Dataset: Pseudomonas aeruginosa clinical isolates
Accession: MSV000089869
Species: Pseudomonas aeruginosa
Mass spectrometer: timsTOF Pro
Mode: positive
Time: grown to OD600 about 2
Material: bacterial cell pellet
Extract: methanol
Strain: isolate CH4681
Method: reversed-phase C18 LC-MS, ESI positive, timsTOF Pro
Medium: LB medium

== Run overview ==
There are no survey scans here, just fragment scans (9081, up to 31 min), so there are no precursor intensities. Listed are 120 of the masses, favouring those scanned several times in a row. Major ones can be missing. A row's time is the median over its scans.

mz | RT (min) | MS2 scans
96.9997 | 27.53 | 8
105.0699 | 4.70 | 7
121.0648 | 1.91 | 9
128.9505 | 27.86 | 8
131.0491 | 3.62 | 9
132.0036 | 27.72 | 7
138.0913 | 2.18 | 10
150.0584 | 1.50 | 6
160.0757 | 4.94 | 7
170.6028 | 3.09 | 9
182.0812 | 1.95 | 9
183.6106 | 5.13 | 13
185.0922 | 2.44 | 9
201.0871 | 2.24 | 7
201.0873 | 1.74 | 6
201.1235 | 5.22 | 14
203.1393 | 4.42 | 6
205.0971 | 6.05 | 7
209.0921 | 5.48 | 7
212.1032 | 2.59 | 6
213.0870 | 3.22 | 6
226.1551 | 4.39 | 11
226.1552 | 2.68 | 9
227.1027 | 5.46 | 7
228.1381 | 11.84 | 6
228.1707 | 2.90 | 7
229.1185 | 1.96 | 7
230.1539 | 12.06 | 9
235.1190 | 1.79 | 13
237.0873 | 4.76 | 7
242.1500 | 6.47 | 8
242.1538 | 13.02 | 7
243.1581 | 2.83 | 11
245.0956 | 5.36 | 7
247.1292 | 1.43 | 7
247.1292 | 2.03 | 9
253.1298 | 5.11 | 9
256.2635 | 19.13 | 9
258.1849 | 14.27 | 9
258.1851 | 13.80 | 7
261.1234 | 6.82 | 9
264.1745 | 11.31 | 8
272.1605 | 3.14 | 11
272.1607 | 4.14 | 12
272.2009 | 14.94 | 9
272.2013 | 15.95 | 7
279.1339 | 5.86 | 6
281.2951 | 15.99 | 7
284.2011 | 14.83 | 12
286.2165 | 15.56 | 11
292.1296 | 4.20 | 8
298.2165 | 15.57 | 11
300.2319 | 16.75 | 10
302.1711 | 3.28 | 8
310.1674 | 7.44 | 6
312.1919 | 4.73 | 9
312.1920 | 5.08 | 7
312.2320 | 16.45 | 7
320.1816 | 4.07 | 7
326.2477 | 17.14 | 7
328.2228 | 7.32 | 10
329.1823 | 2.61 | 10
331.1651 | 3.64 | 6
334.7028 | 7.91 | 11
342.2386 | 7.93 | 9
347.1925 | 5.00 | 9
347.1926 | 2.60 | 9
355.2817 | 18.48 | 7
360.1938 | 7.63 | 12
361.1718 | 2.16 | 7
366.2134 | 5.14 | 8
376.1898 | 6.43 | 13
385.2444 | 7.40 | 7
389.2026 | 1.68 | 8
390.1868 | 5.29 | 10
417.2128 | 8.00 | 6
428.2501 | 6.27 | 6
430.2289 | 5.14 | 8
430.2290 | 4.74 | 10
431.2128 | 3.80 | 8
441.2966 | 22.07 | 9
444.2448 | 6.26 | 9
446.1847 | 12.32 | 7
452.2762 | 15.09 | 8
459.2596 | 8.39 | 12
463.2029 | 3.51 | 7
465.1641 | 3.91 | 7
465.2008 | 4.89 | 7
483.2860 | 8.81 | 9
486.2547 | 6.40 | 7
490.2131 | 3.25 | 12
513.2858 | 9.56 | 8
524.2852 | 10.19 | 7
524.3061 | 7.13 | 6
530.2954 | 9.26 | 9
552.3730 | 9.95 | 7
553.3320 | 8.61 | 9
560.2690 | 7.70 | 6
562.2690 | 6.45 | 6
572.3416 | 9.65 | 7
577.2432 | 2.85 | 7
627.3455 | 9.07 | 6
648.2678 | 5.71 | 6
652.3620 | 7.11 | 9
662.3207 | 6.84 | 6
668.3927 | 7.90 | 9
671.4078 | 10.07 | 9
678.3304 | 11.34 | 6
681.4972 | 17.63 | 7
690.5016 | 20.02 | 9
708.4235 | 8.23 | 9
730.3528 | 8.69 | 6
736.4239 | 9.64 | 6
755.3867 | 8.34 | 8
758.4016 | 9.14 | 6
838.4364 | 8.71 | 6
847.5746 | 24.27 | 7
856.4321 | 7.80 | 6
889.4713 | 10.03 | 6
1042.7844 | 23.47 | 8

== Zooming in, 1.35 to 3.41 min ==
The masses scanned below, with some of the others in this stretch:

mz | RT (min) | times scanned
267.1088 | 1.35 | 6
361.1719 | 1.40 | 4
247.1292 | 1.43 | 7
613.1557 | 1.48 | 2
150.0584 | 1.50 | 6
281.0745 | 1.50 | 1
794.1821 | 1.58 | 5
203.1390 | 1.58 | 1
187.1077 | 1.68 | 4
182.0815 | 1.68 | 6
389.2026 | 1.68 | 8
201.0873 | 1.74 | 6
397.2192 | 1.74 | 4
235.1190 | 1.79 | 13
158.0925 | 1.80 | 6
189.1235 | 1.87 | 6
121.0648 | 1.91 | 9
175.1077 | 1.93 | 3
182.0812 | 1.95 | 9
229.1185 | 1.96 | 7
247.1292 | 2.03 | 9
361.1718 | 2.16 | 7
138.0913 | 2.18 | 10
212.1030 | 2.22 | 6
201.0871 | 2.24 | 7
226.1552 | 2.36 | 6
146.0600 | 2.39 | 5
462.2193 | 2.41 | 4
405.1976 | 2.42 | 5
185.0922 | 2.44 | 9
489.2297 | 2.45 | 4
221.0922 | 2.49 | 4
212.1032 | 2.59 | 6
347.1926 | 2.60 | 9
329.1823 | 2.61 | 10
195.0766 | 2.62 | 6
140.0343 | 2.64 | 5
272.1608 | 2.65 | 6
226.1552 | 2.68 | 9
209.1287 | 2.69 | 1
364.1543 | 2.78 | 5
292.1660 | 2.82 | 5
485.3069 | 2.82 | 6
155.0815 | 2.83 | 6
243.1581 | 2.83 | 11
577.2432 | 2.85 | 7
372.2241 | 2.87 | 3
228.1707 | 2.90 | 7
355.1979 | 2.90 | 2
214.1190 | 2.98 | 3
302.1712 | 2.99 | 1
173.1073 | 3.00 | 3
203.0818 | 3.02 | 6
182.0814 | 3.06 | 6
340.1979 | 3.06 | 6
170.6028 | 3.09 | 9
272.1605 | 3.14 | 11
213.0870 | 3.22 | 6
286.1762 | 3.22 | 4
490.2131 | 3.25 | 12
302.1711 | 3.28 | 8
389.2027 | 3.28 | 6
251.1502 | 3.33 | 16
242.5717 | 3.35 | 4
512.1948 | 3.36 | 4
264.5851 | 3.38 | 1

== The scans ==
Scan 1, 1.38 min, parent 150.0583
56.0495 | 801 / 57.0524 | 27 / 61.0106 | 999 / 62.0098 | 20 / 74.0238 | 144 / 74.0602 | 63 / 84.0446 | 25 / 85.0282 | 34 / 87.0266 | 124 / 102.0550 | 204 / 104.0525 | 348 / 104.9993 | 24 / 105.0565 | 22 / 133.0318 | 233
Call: Methionine, C5H11NO2S, [M+H]+, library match (level 2). SMILES CSCCC(N)C(=O)O.
Assigned peaks: 133.0318 C5H9O2S+; 104.0525 C4H10NS+; 102.0550 C4H8NO2+; 87.0266 C4H7S+; 85.0282 C4H5O2+; 84.0446 C4H6NO+; 74.0602 C3H8NO+; 74.0238 C2H4NO2+; 61.0106 C2H5S+; 56.0495 C3H6N+

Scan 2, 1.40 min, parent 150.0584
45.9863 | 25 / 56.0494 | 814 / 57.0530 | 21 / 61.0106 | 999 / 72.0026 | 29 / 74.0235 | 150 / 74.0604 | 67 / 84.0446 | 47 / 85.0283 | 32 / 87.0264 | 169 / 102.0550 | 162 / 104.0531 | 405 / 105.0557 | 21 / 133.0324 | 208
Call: Level 2: Methionine | C5H11NO2S | [M+H]+ | NC(CCSC)C(=O)O.
Assigned peaks: 133.0324 C5H9O2S+; 104.0531 C4H10NS+; 102.0550 C4H8NO2+; 87.0264 C4H7S+; 85.0283 C4H5O2+; 84.0446 C4H6NO+; 74.0604 C3H8NO+; 74.0235 C2H4NO2+; 61.0106 C2H5S+; 56.0494 C3H6N+

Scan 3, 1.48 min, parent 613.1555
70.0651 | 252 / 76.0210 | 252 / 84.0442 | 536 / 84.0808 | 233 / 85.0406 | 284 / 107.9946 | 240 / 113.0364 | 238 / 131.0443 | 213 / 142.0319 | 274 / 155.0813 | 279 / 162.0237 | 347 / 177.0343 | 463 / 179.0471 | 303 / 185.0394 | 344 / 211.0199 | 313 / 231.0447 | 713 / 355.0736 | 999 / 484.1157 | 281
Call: Small ions: 155.0813 C7H11N2O2+, 84.0808 C5H10N+, 84.0442 C4H6NO+, 70.0651 C4H8N+. Often a marker: 84.0808 (lysine or pipecolate immonium), 84.0442 (glutamate or glutamine fragment), 70.0651 (proline immonium); isomers are possible.

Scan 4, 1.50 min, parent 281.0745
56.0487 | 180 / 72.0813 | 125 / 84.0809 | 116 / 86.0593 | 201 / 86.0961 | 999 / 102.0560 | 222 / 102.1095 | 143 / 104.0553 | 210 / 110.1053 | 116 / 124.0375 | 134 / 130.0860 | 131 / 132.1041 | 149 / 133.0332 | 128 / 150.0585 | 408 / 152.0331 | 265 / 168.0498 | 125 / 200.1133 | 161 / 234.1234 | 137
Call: Best ion formula, uncertain: C10H14N2NaO6+. This ion alone may not settle the call.

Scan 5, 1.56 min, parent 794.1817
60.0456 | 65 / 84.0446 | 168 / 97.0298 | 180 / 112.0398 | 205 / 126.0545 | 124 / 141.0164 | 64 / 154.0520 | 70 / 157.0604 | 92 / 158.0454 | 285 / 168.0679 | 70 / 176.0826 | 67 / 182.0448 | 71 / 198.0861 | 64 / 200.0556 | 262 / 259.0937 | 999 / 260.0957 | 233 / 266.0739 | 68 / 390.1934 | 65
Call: Small ions: 157.0604 C6H9N2O3+, 126.0545 C6H8NO2+, 112.0398 C5H6NO2+, 84.0446 C4H6NO+. Often a marker: 84.0446 (glutamate or glutamine fragment); isomers are possible.

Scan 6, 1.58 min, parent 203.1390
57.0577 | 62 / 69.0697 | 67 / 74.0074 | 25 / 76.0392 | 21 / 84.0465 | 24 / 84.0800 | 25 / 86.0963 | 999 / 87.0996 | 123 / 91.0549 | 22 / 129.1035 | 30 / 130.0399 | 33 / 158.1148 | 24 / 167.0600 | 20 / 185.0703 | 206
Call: Likely formula C9H18N2O3 ([M+H]+, ion C9H19N2O3+). This scan alone may not settle the call.
Assigned peaks: 86.0963 C5H12N+; 69.0697 C5H9+

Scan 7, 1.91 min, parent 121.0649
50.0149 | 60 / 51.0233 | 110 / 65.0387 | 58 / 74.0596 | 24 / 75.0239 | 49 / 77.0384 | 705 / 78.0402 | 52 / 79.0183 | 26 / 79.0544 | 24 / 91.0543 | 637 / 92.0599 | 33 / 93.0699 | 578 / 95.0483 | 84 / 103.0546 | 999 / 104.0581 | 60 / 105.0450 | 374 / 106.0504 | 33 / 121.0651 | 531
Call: Ion formula C8H9O+; adduct and structure open.
Assigned peaks: 121.0651 precursor; 103.0546 C8H7+; 95.0483 C6H7O+; 93.0699 C7H9+; 91.0543 C7H7+; 77.0384 C6H5+; 65.0387 C5H5+; 51.0233 C4H3+

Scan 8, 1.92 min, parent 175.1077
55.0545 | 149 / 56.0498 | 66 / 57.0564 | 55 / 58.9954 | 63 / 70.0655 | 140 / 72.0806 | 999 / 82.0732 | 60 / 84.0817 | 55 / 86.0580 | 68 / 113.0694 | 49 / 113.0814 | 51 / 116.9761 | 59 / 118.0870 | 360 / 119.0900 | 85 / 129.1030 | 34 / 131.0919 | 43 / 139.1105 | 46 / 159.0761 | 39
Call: Likely formula C7H14N2O3 ([M+H]+, ion C7H15N2O3+).
Structure candidates for C7H14N2O3 [M+H]+, most likely first: Gly-Val, CC(C)C(NC(=O)CN)C(=O)O (0.12); Glycylnorvaline, CCCC(NC(=O)CN)C(=O)O (0.03); not listed (0.85)
Assigned peaks: 118.0870 C5H12NO2+; 84.0817 C5H10N+; 72.0806 C4H10N+; 70.0655 C4H8N+; 56.0498 C3H6N+; 55.0545 C4H7+

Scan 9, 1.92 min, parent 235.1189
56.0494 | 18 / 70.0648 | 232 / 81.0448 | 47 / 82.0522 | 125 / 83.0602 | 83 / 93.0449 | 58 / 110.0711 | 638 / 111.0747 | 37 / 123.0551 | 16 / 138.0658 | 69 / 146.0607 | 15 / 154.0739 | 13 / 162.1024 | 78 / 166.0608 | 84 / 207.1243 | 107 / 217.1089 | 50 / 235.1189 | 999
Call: [M+H]+, C11H14N4O2, c1nc[nH]c1CC1NC(=O)C2CCCN2C1=O, Cyclo(his-pro) [level 2] Isomers are not excluded.
Assigned peaks: 235.1189 precursor; 217.1089 C11H13N4O+; 207.1243 C10H15N4O+; 166.0608 C7H8N3O2+; 162.1024 C9H12N3+; 138.0658 C6H8N3O+; 123.0551 C6H7N2O+; 110.0711 C5H8N3+; 93.0449 C5H5N2+; 83.0602 C4H7N2+; 81.0448 C4H5N2+; 70.0648 C4H8N+; 56.0494 C3H6N+

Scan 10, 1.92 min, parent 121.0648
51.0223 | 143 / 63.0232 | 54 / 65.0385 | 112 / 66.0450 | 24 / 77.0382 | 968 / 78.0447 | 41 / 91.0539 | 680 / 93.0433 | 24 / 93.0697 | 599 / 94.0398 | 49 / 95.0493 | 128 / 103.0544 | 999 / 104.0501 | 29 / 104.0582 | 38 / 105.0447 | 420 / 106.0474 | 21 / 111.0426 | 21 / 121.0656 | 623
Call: Ion formula C8H9O+; adduct and structure open.
Assigned peaks: 121.0656 precursor; 103.0544 C8H7+; 95.0493 C6H7O+; 93.0697 C7H9+; 91.0539 C7H7+; 77.0382 C6H5+; 65.0385 C5H5+; 63.0232 C5H3+; 51.0223 C4H3+

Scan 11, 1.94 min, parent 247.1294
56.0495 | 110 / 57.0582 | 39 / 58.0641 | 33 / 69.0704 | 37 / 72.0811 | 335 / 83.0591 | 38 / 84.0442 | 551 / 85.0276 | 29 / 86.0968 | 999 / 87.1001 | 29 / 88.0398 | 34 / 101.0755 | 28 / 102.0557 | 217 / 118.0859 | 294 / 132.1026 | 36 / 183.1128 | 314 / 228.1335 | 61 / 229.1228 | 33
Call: Ion formula C10H19N2O5+; adduct and structure open.
Assigned peaks: 183.1128 C9H15N2O2+; 118.0859 C5H12NO2+; 102.0557 C4H8NO2+; 86.0968 C5H12N+; 84.0442 C4H6NO+; 72.0811 C4H10N+; 56.0495 C3H6N+

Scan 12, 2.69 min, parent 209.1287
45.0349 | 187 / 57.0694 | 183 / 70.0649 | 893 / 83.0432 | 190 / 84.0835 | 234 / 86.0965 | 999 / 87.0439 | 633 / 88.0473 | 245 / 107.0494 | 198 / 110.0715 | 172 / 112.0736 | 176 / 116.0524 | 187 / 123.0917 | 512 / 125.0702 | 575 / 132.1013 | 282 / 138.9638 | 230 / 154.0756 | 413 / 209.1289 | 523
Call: Best ion formula, uncertain: C11H17N2O2+.
Assigned peaks: 209.1289 precursor; 132.1013 C6H14NO2+; 125.0702 C6H9N2O+; 123.0917 C7H11N2+; 107.0494 C7H7O+; 87.0439 C4H7O2+; 86.0965 C5H12N+; 70.0649 C4H8N+; 57.0694 C4H9+

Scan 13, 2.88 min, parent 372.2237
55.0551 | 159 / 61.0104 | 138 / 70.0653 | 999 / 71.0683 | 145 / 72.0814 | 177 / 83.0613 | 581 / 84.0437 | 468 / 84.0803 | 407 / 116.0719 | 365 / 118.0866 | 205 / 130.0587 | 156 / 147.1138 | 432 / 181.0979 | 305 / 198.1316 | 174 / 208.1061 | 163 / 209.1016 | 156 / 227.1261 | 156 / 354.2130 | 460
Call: Ion formula C16H30N5O5+; adduct and structure open.
Structure candidates for C16H29N5O5 [M+H]+, most likely first: prolylglutaminyllysine, NCCCCC(NC(=O)C(CCC(N)=O)NC(=O)C1CCCN1)C(=O)O (0.05); Gln-Lys-Pro, NCCCCC(NC(=O)C(N)CCC(N)=O)C(=O)N1CCCC1C(=O)O (0.04); Pro-Lys-Gln, NCCCCC(NC(=O)C1CCCN1)C(=O)NC(CCC(N)=O)C(=O)O (0.03); not listed (0.88)
Assigned peaks: 354.2130 C16H28N5O4+; 227.1261 C10H17N3O3+•; 181.0979 C9H13N2O2+; 118.0866 C5H12NO2+; 84.0803 C5H10N+; 84.0437 C4H6NO+; 83.0613 C4H7N2+; 72.0814 C4H10N+; 70.0653 C4H8N+; 55.0551 C4H7+

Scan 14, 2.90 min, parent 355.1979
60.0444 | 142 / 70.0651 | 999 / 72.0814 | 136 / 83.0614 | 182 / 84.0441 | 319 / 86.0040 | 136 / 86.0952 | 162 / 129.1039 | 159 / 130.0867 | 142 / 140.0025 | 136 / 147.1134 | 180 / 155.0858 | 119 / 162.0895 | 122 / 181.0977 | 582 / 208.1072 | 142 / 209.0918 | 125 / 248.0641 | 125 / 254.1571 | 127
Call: Tentatively PyroGlu-Pro-Lys, NCCCCC(NC(=O)C1CCCN1C(=O)C1CCC(=O)N1)C(=O)O or a related isomer (C16H26N4O5, [M+H]+).
Structure candidates for C16H26N4O5 [M+H]+, most likely first: PyroGlu-Pro-Lys, NCCCCC(NC(=O)C1CCCN1C(=O)C1CCC(=O)N1)C(=O)O (0.42); C=CC(=O)NCC(=O)N1CCCC1C(=O)NC(CCCCN)C(=O)O (in silico) (0.03); not listed (0.55)
Assigned peaks: 209.0918 C10H13N2O3+; 208.1072 C10H14N3O2+; 181.0977 C9H13N2O2+; 155.0858 C12H11+; 147.1134 C6H15N2O2+; 130.0867 C6H12NO2+; 84.0441 C4H6NO+; 72.0814 C4H10N+; 70.0651 C4H8N+; 60.0444 C2H6NO+

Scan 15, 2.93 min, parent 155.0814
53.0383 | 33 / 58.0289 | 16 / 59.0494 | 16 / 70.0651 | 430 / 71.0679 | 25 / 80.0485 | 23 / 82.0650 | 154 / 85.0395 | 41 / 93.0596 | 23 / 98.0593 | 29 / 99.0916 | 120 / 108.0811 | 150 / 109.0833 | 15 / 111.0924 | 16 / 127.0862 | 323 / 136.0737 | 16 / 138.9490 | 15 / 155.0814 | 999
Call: Ion formula C7H11N2O2+; adduct and structure open. May be an in-source fragment.
Assigned peaks: 155.0814 precursor; 127.0862 C6H11N2O+; 99.0916 C5H11N2+; 98.0593 C5H8NO+; 85.0395 C3H5N2O+; 82.0650 C5H8N+; 80.0485 C5H6N+; 70.0651 C4H8N+; 53.0383 C4H5+

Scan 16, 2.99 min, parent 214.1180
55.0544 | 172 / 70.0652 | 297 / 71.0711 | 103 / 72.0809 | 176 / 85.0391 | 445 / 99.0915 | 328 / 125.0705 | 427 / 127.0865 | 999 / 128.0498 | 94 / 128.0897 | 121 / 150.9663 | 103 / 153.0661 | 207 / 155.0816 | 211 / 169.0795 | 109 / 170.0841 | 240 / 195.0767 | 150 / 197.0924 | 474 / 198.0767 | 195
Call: Ion formula C9H16N3O3+; adduct and structure open.
Structure candidates for C9H15N3O3 [M+H]+, most likely first: 2-[(2S,5S)-3,6-dioxo-5-propan-2-ylpiperazin-2-yl]acetamide, CC(C)C1NC(=O)C(CC(N)=O)NC1=O (in silico) (0.16); 3-amino-4-[(2S)-2-formylpyrrolidin-1-yl]-4-oxobutanamide, NC(=O)CC(N)C(=O)N1CCCC1C=O (0.11); not listed (0.73)
Assigned peaks: 197.0924 C9H13N2O3+; 155.0816 C7H11N2O2+; 153.0661 C7H9N2O2+; 127.0865 C6H11N2O+; 125.0705 C6H9N2O+; 99.0915 C5H11N2+; 85.0391 C3H5N2O+; 72.0809 C4H10N+; 70.0652 C4H8N+; 55.0544 C4H7+

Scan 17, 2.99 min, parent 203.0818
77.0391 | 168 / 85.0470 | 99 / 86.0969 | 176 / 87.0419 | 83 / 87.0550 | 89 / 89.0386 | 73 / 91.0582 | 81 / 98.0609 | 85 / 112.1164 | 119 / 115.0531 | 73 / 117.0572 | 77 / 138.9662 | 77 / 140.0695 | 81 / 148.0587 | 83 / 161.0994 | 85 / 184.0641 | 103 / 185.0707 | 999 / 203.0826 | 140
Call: Tentatively Vasicinone, O=c1c2ccccc2nc2n1CCC2O (C11H10N2O2, [M+H]+).
Structure candidates for C11H10N2O2 [M+H]+, most likely first: Vasicinone, O=c1c2ccccc2nc2n1CCC2O (0.58); not listed (0.42)
Assigned peaks: 203.0826 precursor; 185.0707 C11H9N2O+; 98.0609 C5H8NO+; 89.0386 C7H5+; 87.0550 C3H7N2O+; 77.0391 C6H5+

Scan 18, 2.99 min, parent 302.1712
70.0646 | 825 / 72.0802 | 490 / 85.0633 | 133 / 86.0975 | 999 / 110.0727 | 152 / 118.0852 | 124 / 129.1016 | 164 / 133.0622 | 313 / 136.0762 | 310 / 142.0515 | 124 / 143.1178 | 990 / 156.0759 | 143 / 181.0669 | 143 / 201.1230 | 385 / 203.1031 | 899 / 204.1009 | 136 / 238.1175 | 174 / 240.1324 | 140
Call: Best ion formula, uncertain: C13H24N3O5+.
Structure candidates for C13H23N3O5 [M+H]+, most likely first: Pro-Ser-Val, CC(C)C(NC(=O)C(CO)NC(=O)C1CCCN1)C(=O)O (0.21); not listed (0.79)
Assigned peaks: 204.1009 C12H14NO2+; 203.1031 C8H15N2O4+; 201.1230 C9H17N2O3+; 156.0759 C6H10N3O2+; 143.1178 C7H15N2O+; 142.0515 C9H6N2+•; 136.0762 C8H10NO+; 129.1016 C6H13N2O+; 72.0802 C4H10N+; 70.0646 C4H8N+

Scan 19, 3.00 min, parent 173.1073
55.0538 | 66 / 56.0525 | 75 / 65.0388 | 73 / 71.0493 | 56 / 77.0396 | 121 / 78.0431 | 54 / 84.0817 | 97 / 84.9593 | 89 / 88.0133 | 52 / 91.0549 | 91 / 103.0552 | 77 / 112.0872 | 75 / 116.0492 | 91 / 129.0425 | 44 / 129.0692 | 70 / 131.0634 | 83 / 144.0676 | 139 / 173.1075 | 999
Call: Best ion formula, uncertain: C11H13N2+.
Assigned peaks: 173.1075 precursor; 144.0676 C9H8N2+•; 129.0692 C10H9+; 116.0492 C8H6N+; 91.0549 C7H7+; 84.0817 C5H10N+; 77.0396 C6H5+; 65.0388 C5H5+; 55.0538 C4H7+

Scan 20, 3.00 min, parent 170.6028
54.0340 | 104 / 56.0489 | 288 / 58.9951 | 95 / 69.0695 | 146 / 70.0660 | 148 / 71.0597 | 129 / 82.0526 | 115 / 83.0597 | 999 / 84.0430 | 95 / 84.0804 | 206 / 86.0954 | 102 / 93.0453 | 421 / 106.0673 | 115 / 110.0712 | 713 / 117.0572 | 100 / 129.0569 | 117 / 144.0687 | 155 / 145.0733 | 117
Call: Not annotated.

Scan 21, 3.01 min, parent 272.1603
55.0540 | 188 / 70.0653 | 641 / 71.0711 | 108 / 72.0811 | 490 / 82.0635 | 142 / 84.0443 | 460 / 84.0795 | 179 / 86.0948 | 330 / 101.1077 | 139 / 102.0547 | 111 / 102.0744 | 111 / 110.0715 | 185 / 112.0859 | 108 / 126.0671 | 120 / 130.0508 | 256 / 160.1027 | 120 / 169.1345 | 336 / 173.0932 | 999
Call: Likely formula C12H21N3O4 ([M+H]+, ion C12H22N3O4+). Likely class: Carboxylic acids and derivatives.
Structure candidates for C12H21N3O4 [M+H]+, most likely first: Val-Pro-Gly, CC(C)C(N)C(=O)N1CCCC1C(=O)NCC(=O)O (0.21); Vazabitide A, CC(C)C(N)C(=O)NC(C(=O)O)C1CC(O)C2CN21 (0.10); Pro-Val-Gly, CC(C)C(NC(=O)C1CCCN1)C(=O)NCC(=O)O (0.04); not listed (0.65)
Assigned peaks: 169.1345 C9H17N2O+; 130.0508 C5H8NO3+; 110.0715 C5H8N3+; 102.0547 C4H8NO2+; 101.1077 C5H13N2+; 84.0443 C4H6NO+; 72.0811 C4H10N+; 70.0653 C4H8N+; 55.0540 C4H7+

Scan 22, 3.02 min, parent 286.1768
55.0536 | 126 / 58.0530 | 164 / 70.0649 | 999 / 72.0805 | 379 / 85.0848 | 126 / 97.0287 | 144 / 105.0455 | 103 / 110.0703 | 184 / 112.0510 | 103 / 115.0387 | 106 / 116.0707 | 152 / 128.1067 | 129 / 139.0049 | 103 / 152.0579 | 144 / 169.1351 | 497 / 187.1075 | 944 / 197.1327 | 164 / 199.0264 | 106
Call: Best ion formula, uncertain: C13H24N3O4+.
Structure candidates for C13H23N3O4 [M+H]+, most likely first: Val-Pro-Ala, CC(NC(=O)C1CCCN1C(=O)C(N)C(C)C)C(=O)O (0.05); COC(=O)CNC(=O)C1CCCN1C(=O)C(N)C(C)C (in silico) (0.05); not listed (0.90)
Assigned peaks: 187.1075 C8H15N2O3+; 152.0579 C7H8N2O2+•; 128.1067 C7H14NO+; 116.0707 C5H10NO2+; 115.0387 C5H7O3+; 112.0510 C4H6N3O+; 110.0703 C5H8N3+; 105.0455 C6H5N2+; 97.0287 C5H5O2+; 72.0805 C4H10N+; 70.0649 C4H8N+; 55.0536 C4H7+

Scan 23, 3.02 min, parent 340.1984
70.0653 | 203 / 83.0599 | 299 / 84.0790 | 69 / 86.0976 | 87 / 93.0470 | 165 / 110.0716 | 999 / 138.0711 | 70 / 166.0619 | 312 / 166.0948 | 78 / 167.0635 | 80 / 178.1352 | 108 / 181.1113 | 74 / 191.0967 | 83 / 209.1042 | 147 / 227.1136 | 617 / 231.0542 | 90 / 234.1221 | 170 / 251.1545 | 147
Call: Tentatively CCC(C)C(N)C(=O)NC(Cc1cnc[nH]1)C(=O)NC(C)C(=O)O or a related isomer (C15H25N5O4, [M+H]+). Likely class: Polypeptides.
Structure candidates for C15H25N5O4 [M+H]+, most likely first: CCC(C)C(N)C(=O)NC(Cc1cnc[nH]1)C(=O)NC(C)C(=O)O (0.46); CC(C)CC(N)C(=O)NC(Cc1cnc[nH]1)C(=O)NC(C)C(=O)O (0.04); not listed (0.50)
Assigned peaks: 227.1136 C9H15N4O3+; 209.1042 C9H13N4O2+; 178.1352 C12H18O+•; 166.0619 C7H8N3O2+; 110.0716 C5H8N3+; 83.0599 C4H7N2+; 70.0653 C4H8N+

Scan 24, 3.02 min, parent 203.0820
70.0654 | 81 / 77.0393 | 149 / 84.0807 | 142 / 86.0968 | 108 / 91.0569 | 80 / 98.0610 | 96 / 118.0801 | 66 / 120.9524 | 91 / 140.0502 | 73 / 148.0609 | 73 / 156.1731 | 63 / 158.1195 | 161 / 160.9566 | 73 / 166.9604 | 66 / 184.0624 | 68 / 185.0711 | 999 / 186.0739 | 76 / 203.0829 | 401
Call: Tentatively Vasicinone, O=c1c2ccccc2nc2n1CCC2O (C11H10N2O2, [M+H]+).
Structure candidates for C11H10N2O2 [M+H]+, most likely first: Vasicinone, O=c1c2ccccc2nc2n1CCC2O (0.58); not listed (0.42)
Assigned peaks: 203.0829 precursor; 185.0711 C11H9N2O+; 140.0502 C10H6N+; 77.0393 C6H5+

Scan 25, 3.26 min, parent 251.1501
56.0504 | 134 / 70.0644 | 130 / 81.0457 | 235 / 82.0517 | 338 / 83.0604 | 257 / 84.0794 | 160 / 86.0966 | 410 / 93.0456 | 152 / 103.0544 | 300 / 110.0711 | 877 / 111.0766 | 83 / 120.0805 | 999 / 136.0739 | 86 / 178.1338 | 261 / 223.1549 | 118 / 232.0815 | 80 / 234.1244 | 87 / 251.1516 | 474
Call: Tentatively Cyclo(histidyl-leucyl), CC(C)CC1NC(=O)C(Cc2cnc[nH]2)NC1=O or a related isomer (C12H18N4O2, [M+H]+).
Structure candidates for C12H18N4O2 [M+H]+, most likely first: Cyclo(histidyl-leucyl), CC(C)CC1NC(=O)C(Cc2cnc[nH]2)NC1=O (0.41); not listed (0.59)
Assigned peaks: 251.1516 precursor; 234.1244 C12H16N3O2+; 223.1549 C11H19N4O+; 178.1338 C10H16N3+; 120.0805 C8H10N+; 110.0711 C5H8N3+; 103.0544 C8H7+; 93.0456 C5H5N2+; 86.0966 C5H12N+; 83.0604 C4H7N2+; 81.0457 C4H5N2+; 70.0644 C4H8N+; 56.0504 C3H6N+

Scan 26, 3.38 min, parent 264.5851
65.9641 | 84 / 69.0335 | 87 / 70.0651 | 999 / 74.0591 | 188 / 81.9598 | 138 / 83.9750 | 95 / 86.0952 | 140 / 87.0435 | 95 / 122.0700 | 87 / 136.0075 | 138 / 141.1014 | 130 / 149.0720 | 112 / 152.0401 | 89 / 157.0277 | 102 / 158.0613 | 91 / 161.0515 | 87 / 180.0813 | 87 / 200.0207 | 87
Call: Not annotated.

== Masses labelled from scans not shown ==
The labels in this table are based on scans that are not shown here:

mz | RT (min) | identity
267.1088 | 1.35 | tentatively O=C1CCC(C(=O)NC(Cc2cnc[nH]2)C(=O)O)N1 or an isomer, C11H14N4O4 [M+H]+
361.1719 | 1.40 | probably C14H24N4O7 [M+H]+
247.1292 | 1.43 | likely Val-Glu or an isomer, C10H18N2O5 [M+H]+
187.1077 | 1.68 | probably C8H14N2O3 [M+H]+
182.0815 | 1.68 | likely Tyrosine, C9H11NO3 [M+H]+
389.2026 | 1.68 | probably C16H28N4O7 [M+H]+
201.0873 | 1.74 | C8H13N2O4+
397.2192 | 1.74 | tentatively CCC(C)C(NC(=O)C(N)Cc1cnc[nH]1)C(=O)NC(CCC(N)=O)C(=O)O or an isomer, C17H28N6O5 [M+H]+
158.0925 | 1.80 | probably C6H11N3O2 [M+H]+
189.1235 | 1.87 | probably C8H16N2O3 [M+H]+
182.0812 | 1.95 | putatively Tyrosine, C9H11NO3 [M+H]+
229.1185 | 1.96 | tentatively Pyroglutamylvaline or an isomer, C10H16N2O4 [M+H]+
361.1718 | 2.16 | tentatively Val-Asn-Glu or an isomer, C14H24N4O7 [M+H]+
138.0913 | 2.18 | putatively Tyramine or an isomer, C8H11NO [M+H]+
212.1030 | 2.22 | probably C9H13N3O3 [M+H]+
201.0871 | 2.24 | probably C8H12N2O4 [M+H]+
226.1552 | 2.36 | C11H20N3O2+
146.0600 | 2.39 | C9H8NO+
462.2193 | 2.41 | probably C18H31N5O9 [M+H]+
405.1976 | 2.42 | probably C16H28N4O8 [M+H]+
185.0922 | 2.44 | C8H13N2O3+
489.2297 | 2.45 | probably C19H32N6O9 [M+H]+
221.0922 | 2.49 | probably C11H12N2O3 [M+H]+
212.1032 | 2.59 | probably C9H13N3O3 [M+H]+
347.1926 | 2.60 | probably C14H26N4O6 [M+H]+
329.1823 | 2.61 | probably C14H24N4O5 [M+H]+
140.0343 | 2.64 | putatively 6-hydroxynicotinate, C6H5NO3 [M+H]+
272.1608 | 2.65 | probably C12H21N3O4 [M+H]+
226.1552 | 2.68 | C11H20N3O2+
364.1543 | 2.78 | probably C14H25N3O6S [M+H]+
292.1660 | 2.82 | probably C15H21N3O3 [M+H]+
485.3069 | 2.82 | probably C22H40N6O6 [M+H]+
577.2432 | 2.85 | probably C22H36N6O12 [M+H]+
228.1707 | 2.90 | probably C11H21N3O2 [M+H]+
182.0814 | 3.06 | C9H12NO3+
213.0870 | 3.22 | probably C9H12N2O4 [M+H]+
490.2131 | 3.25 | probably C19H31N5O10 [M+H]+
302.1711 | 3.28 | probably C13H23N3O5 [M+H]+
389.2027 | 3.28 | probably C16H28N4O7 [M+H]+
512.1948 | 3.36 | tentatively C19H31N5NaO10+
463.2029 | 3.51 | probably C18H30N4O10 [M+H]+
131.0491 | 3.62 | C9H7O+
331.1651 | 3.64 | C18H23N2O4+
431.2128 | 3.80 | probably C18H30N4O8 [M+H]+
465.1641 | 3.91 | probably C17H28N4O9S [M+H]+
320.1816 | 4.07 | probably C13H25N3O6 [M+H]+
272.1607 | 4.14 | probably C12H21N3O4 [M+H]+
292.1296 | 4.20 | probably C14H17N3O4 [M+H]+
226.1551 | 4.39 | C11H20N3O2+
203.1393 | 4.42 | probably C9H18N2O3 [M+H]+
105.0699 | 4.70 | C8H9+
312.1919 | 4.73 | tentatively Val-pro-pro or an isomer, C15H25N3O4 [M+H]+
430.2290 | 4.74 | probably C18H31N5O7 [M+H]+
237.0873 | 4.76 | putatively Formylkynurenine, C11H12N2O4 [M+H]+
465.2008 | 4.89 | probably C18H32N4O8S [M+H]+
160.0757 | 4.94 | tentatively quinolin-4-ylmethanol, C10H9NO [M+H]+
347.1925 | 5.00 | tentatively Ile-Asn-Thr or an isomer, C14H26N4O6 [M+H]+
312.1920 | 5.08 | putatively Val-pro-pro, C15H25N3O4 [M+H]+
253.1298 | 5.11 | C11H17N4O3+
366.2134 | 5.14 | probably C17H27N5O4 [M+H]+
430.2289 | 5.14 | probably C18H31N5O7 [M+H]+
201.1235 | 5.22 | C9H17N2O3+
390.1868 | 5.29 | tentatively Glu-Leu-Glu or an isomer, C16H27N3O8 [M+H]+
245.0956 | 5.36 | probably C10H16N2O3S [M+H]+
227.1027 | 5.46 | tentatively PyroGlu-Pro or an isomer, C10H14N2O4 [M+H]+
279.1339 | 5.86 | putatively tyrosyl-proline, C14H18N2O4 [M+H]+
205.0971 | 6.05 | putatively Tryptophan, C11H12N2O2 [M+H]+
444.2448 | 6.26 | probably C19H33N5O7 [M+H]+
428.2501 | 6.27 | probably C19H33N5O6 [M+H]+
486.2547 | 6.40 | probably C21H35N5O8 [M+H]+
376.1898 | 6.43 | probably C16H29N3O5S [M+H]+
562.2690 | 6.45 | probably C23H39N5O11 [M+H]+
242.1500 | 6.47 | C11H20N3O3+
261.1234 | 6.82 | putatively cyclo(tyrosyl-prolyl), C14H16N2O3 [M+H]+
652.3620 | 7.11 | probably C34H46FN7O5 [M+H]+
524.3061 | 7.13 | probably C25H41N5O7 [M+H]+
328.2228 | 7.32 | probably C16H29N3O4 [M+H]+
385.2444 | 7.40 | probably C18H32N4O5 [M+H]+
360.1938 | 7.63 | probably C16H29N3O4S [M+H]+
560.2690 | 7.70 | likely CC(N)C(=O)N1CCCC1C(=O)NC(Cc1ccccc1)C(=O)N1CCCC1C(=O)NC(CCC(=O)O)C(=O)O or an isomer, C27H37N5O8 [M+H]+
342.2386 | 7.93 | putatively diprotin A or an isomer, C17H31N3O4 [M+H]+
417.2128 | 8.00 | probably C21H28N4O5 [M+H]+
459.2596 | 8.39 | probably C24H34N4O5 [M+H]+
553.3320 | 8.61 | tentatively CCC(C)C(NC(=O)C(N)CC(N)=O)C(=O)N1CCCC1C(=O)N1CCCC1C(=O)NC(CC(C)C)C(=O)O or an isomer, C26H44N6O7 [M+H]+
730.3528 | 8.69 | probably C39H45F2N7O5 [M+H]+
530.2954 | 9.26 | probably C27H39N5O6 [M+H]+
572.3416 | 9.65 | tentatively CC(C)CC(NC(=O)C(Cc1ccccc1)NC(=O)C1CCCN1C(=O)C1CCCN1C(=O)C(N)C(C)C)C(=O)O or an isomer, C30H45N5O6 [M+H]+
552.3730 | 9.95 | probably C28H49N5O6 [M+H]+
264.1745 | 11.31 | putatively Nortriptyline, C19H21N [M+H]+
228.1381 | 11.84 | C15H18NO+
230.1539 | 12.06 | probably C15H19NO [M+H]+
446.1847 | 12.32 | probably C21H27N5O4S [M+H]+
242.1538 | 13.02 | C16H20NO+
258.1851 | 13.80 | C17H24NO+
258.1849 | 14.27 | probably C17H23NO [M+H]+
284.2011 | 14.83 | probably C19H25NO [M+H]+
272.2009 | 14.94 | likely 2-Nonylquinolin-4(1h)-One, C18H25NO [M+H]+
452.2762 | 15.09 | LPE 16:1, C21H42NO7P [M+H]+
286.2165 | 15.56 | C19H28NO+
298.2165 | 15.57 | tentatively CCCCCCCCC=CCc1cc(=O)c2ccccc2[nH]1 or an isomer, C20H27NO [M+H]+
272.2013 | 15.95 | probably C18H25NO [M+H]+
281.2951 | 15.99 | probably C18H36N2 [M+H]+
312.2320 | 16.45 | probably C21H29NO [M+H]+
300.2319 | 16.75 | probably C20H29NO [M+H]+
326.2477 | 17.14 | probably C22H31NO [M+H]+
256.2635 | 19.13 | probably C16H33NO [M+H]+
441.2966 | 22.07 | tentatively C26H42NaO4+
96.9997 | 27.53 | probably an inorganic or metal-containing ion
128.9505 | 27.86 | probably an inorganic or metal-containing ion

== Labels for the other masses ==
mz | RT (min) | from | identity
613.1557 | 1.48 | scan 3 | unknown
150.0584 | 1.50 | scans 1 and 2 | putatively Methionine, C5H11NO2S [M+H]+
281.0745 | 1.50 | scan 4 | tentatively C10H14N2NaO6+
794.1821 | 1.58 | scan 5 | unknown
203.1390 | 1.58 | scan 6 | probably C9H18N2O3 [M+H]+
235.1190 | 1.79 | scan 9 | putatively Cyclo(his-pro), C11H14N4O2 [M+H]+
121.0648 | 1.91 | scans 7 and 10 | C8H9O+
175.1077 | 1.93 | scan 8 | probably C7H14N2O3 [M+H]+
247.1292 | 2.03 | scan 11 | C10H19N2O5+
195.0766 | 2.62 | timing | probably [M+H-NH3]+ of the molecule that gives 212.1032 (C9H13N3O3)
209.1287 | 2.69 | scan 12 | tentatively C11H17N2O2+
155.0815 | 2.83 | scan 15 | C7H11N2O2+
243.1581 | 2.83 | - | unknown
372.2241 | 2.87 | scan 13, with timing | probably [M+NH4]+ of the molecule that gives 355.1979 (tentatively PyroGlu-Pro-Lys or an isomer)
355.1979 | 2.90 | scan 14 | tentatively PyroGlu-Pro-Lys or an isomer, C16H26N4O5 [M+H]+
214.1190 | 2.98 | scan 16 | C9H16N3O3+
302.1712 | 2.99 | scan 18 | tentatively C13H24N3O5+
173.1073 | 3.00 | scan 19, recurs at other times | tentatively C11H13N2+ (perhaps background, or a peak's tail)
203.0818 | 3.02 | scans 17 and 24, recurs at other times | tentatively Vasicinone, C11H10N2O2 [M+H]+ (perhaps background, or a peak's tail)
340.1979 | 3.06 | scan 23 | tentatively CCC(C)C(N)C(=O)NC(Cc1cnc[nH]1)C(=O)NC(C)C(=O)O or an isomer, C15H25N5O4 [M+H]+
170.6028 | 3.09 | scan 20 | unknown
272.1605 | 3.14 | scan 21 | probably C12H21N3O4 [M+H]+
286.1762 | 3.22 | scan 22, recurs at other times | tentatively C13H24N3O4+ (perhaps background, or a peak's tail)
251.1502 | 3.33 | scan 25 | tentatively Cyclo(histidyl-leucyl) or an isomer, C12H18N4O2 [M+H]+
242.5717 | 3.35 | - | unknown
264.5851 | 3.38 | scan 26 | unknown
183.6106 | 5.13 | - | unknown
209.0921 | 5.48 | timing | probably [M+H-H2O]+ of the molecule that gives 227.1027 (tentatively PyroGlu-Pro or an isomer)
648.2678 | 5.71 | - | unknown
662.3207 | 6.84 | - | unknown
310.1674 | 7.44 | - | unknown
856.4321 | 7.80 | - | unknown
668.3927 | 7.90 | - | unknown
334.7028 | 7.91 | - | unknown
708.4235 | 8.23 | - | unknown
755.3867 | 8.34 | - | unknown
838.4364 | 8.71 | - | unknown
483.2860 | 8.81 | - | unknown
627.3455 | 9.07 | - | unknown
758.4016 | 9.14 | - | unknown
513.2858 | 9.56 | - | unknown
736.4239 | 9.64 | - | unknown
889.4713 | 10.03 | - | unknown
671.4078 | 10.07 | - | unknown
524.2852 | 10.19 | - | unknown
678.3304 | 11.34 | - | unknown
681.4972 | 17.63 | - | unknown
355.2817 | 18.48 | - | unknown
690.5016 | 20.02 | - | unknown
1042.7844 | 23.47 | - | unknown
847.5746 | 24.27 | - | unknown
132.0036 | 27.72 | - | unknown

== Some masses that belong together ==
- At 2.59 min, 2 masses probably come from one molecule, C9H13N3O3: 212.1032 [M+H]+ and 195.0766 [M+H-NH3]+.
- At 2.90 min, 2 masses probably come from one molecule, tentatively PyroGlu-Pro-Lys or an isomer (C16H26N4O5): 355.1979 [M+H]+ and 372.2241 [M+NH4]+.
- At 5.46 min, 2 masses probably come from one molecule, tentatively PyroGlu-Pro or an isomer (C10H14N2O4): 227.1027 [M+H]+ and 209.0921 [M+H-H2O]+.